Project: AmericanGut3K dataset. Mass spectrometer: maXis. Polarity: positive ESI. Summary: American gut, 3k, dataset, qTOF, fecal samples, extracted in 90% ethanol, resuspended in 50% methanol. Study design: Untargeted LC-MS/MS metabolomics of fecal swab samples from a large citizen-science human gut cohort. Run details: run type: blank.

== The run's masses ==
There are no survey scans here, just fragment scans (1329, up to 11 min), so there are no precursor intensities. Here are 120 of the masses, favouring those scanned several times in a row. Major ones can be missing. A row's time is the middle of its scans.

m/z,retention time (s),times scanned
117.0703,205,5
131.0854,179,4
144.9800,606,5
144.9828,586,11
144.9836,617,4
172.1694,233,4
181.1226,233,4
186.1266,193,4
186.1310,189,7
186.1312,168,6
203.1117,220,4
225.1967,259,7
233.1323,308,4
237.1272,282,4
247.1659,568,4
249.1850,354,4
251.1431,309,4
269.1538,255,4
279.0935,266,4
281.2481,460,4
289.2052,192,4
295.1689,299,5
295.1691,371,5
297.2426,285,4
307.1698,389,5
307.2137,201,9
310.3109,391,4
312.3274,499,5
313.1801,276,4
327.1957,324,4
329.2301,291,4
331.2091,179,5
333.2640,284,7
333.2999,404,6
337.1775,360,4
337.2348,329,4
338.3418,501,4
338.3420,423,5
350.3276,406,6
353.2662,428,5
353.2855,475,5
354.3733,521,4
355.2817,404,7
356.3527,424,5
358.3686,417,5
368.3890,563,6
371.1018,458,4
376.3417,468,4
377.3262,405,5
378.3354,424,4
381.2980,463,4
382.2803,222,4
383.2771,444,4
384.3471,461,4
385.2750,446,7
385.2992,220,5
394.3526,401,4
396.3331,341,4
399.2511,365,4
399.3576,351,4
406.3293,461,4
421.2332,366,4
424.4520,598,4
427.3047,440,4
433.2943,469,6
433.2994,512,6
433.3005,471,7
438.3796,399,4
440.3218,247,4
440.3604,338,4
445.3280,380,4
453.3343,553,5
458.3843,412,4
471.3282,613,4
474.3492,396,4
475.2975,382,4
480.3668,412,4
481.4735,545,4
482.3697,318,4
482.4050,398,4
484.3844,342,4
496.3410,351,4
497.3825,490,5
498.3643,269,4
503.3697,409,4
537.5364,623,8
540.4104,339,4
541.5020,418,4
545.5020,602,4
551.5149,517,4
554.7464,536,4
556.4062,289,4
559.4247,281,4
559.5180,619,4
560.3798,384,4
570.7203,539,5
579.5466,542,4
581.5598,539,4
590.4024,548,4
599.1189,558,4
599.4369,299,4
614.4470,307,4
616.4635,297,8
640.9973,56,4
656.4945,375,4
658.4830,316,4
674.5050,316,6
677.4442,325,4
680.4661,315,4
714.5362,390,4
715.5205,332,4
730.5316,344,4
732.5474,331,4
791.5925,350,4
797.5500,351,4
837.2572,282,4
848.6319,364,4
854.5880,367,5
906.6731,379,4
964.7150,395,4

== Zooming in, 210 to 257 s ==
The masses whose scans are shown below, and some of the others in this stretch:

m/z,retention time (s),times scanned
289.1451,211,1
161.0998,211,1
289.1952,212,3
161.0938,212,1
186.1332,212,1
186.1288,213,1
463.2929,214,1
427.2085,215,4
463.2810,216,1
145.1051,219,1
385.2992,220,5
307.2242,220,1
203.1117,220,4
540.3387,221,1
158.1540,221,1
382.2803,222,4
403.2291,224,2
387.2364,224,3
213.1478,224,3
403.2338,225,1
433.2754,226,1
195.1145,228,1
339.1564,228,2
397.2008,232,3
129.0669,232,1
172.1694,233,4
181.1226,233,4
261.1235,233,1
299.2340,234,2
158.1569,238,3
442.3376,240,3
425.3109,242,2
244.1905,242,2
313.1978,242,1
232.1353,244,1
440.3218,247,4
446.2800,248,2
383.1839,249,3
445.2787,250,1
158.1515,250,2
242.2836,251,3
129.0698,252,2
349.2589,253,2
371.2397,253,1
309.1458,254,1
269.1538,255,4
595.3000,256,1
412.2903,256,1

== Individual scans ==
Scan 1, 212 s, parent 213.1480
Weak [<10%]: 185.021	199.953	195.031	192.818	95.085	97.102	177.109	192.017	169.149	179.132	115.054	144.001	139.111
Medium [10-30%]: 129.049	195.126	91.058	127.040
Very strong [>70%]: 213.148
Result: Composition C12H21O3+; not identified further. A better scan would help confirm this.

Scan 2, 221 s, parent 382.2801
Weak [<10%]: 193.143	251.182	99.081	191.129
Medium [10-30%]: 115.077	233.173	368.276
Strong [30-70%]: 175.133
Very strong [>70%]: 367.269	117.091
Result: Ranked ion formulas (unconfirmed): C18H40NO7+ 0.55. Top candidate: [M+NH4]+ of C18H36O7. If C18H40NO7+: assigned product ions: 193.143 C9H21O4+, 191.129 C9H19O4+, 175.133 C9H19O3+, 117.091 C6H13O2+, 99.081 C6H11O+.

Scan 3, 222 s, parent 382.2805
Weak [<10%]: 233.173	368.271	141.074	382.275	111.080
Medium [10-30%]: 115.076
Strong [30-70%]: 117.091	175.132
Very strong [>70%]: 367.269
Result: Ranked ion formulas (unconfirmed): C18H40NO7+ 0.52. Top candidate: [M+NH4]+ of C18H36O7. If C18H40NO7+: assigned product ions: 233.173 C12H25O4+, 175.132 C9H19O3+, 117.091 C6H13O2+, 111.080 C7H11O+.

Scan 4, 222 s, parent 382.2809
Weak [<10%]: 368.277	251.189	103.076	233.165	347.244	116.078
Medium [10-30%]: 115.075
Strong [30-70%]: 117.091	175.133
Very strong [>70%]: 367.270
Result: Fragments with one fitting formula: 115.075 C6H11O2+. Ranked ion formulas (unconfirmed): C18H40NO7+ 0.38.

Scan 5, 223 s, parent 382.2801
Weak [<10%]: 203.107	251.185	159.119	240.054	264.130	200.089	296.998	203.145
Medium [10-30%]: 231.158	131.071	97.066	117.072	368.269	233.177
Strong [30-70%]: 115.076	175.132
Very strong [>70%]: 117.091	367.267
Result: Fragments with one fitting formula: 131.071 C6H11O3+, 115.076 C6H11O2+. Ranked ion formulas (unconfirmed): C18H40NO7+ 0.47.

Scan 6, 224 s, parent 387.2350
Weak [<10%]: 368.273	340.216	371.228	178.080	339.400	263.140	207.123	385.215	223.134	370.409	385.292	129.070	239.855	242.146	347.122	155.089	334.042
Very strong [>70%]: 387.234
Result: Fragments with one fitting formula: 129.070 C10H9+.

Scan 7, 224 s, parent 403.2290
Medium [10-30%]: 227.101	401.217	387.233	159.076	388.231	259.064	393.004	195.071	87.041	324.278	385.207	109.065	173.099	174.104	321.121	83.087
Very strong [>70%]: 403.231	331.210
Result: Composition C18H36NaO8+; not identified further. A better scan would help confirm this.

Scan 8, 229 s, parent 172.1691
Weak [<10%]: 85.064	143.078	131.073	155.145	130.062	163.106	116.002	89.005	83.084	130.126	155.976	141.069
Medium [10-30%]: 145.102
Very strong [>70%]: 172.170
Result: Composition C10H22NO+; not identified further.

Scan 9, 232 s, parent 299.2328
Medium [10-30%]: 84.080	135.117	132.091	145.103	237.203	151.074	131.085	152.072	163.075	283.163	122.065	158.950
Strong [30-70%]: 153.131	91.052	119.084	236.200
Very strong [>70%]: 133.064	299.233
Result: Fragments with one fitting formula: 135.117 C10H15+, 84.080 C5H10N+. Commonly read as 84.080 (lysine or pipecolate immonium), though other structures fit.

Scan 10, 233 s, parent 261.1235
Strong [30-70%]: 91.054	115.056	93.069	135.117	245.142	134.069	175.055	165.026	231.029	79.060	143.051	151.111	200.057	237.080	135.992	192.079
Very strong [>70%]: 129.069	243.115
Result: Fragments with one fitting formula: 135.117 C10H15+, 129.069 C10H9+, 93.069 C7H9+, 91.054 C7H7+. Commonly read as 91.054 (benzyl or tropylium), though other structures fit.

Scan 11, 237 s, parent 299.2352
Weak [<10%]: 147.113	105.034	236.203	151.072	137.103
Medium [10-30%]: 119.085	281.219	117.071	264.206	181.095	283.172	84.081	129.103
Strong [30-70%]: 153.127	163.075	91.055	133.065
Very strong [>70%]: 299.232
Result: Fragments with one fitting formula: 129.103 C6H13N2O+, 119.085 C9H11+, 91.055 C7H7+, 84.081 C5H10N+. Commonly read as 91.055 (benzyl or tropylium), 84.081 (lysine or pipecolate immonium), though other structures fit.

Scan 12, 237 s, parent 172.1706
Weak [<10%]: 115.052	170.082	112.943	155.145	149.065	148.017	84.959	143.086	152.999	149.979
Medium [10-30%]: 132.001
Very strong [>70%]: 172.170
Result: Ion formula probably C10H22NO+. A better scan would help confirm this.

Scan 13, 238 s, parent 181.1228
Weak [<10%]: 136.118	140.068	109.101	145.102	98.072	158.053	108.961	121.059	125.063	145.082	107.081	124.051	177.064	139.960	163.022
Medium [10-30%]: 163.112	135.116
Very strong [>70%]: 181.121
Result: Ion C11H17O2+, likely [M+H]+ of C11H16O2; structure open. Estimated probability 0.83.
Peak formulas, by exact mass: 109.101 C8H13+ loss of C3H4O2 | 124.051 C7H8O2+• | 135.116 C10H15+ loss of CH2O2 | 145.102 C11H13+ loss of 2 H2O | 163.112 C11H15O+ loss of H2O | 181.121 C11H17O2+ (precursor)
Ranked candidates for C11H16O2 [M+H]+: Dihydroactinidiolide, CC1(C)CCCC2(C)OC(=O)C=C12 (0.44) | 3-ethyl-3-methyl-4,5,6,7-tetrahydro-2-benzofuran-1-one, CCC1(C)OC(=O)C2=C1CCCC2 (0.07) | 2,2,3-trimethyl-3,5,6,7-tetrahydro-1-benzofuran-4-one, CC1C2=C(CCCC2=O)OC1(C)C (0.04) | other (0.45)

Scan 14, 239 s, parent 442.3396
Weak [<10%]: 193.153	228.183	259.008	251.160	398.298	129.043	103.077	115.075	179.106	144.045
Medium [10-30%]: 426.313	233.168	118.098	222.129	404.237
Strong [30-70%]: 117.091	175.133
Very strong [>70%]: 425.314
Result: Ion formula probably C21H48NO8+. A better scan would help confirm this.

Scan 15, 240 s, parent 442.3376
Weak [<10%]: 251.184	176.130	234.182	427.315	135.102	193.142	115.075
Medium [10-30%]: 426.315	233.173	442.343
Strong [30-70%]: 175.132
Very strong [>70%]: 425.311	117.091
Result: Tentatively PPG (7), CC(O)COC(C)COC(C)COC(C)COC(C)COC(C)COC(C)CO or a related isomer (C21H44O8, [M+NH4]+). Estimated probability 0.57. Class: Organooxygen compounds.
Peak formulas, by exact mass: 115.075 C6H11O2+ | 117.091 C6H13O2+ | 135.102 C6H15O3+ | 175.132 C9H19O3+ | 251.184 C12H27O5+ | 425.311 C21H45O8+ loss of NH3
Ranked candidates for C21H44O8 [M+NH4]+: PPG (7), CC(O)COC(C)COC(C)COC(C)COC(C)COC(C)COC(C)CO (0.23) | OCCCOCCCOCCCOCCCOCCCOCCCOCCCO (0.10) | CC(O)COCC(C)OCC(C)OCC(C)OCC(C)OCC(C)OCC(C)O (0.05) | other (0.62)

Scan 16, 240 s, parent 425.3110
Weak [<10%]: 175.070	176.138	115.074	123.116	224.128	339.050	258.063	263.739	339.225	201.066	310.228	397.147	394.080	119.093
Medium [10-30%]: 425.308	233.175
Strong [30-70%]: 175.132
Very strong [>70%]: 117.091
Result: Elutes with scan 15, and the two masses fit one molecule, C21H44O8, as [M+NH4]+ there and [M+H]+ here. Likely PPG (7), CC(O)COC(C)COC(C)COC(C)COC(C)COC(C)COC(C)CO (C21H44O8, [M+H]+). Estimated probability 0.85. Class: Organooxygen compounds.
Peak formulas, by exact mass: 117.091 C6H13O2+ | 123.116 C9H15+ | 175.132 C9H19O3+ | 233.175 C12H25O4+ | 425.308 C21H45O8+ (precursor)
Ranked candidates for C21H44O8 [M+H]+: PPG (7), CC(O)COC(C)COC(C)COC(C)COC(C)COC(C)COC(C)CO (0.85) | other (0.15)

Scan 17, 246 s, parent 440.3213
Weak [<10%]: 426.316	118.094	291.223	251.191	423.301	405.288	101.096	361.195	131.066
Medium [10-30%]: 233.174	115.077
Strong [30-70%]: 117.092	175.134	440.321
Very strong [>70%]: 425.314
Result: Ion formula probably C21H46NO8+. Another ion of the same compound would help confirm this.

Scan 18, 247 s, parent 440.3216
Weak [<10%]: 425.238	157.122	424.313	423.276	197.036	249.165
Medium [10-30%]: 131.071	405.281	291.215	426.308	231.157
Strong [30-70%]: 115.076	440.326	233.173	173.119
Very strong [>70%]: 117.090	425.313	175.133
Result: Ranked ion formulas (unconfirmed): C21H46NO8+ 0.50. If C21H46NO8+: assigned product ions: 291.215 C15H31O5+, 233.173 C12H25O4+, 175.133 C9H19O3+, 157.122 C9H17O2+, 131.071 C6H11O3+, 117.090 C6H13O2+, 115.076 C6H11O2+.

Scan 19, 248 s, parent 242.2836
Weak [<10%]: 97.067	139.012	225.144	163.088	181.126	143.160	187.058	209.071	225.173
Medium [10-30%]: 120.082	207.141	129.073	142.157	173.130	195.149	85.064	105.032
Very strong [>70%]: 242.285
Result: Ion formula probably C16H36N+.

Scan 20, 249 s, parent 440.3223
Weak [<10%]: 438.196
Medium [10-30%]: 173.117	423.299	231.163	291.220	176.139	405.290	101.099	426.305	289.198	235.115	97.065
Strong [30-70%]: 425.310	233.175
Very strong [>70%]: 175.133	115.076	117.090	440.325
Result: Ranked ion formulas (unconfirmed): C21H46NO8+ 0.63. Top candidate: [M+NH4]+ of C21H42O8. If C21H46NO8+: peaks explained: 426.305 C20H44NO8+, 233.175 C12H25O4+, 175.133 C9H19O3+, 173.117 C9H17O3+, 117.090 C6H13O2+, 115.076 C6H11O2+, 97.065 C6H9O+.

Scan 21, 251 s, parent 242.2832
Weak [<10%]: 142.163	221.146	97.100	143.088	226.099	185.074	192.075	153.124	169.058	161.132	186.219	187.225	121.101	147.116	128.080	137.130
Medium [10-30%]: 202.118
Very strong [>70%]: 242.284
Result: Composition C16H36N+; not identified further. A better scan would help confirm this.

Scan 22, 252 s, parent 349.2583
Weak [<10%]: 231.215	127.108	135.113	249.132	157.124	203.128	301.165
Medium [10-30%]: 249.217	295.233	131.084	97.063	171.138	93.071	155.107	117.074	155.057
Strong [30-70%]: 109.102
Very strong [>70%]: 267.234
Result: Ion formula probably C18H37O6+.

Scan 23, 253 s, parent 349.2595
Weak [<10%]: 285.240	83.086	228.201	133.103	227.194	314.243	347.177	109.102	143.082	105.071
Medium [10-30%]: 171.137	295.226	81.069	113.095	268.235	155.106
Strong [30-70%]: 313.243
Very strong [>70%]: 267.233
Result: Ion formula probably C18H37O6+. Another ion of the same compound would help confirm this.

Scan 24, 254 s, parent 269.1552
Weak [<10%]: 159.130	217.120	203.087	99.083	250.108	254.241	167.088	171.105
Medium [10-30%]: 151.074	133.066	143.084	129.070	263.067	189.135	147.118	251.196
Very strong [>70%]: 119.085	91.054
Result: Ion C18H21O2+, likely [M+H]+ of C18H20O2; structure open. A better scan would help confirm this. Estimated probability 0.87.
Peak formulas, by exact mass: 91.054 C7H7+ | 119.085 C9H11+ | 129.070 C10H9+ | 151.074 C9H11O2+
Ranked candidates for C18H20O2 [M+H]+: 1-phenyl-3-(3-phenylpropoxy)propan-1-one, O=C(CCOCCCc1ccccc1)c1ccccc1 (0.10) | other (0.90)

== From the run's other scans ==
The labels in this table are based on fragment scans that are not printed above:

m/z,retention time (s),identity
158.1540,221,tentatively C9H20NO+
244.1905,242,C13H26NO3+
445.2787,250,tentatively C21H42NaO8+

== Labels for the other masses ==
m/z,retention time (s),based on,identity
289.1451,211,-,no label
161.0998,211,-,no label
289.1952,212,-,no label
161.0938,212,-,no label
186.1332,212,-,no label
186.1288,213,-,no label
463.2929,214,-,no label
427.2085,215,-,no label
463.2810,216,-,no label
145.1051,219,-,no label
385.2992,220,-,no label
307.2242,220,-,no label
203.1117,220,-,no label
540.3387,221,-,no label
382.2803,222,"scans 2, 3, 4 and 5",no label
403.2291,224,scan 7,probably C18H36NaO8+
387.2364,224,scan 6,no label
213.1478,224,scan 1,probably C12H21O3+
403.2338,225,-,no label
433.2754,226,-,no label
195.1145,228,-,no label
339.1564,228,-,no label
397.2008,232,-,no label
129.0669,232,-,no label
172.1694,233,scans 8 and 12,probably C10H22NO+
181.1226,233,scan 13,probably C11H16O2 [M+H]+
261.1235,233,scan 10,no label
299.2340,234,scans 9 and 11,no label
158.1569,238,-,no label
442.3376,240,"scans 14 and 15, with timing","probably [M+NH4]+ of the molecule that gives 425.3109 (likely PPG (7)), usually a lab contaminant"
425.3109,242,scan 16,"likely PPG (7), C21H44O8 [M+H]+, usually a lab contaminant"
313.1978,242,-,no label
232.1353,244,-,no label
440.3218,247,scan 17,tentatively C21H46NO8+
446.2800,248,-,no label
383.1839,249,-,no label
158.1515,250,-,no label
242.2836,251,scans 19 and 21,tentatively C16H36N+
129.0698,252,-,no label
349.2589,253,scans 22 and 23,tentatively C18H37O6+
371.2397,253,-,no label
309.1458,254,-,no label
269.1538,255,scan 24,probably C18H20O2 [M+H]+
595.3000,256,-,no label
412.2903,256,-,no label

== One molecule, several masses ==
- At 242 s, 2 masses probably come from one molecule, likely PPG (7) (C21H44O8), usually a lab contaminant: 425.3109 [M+H]+ and 442.3376 [M+NH4]+.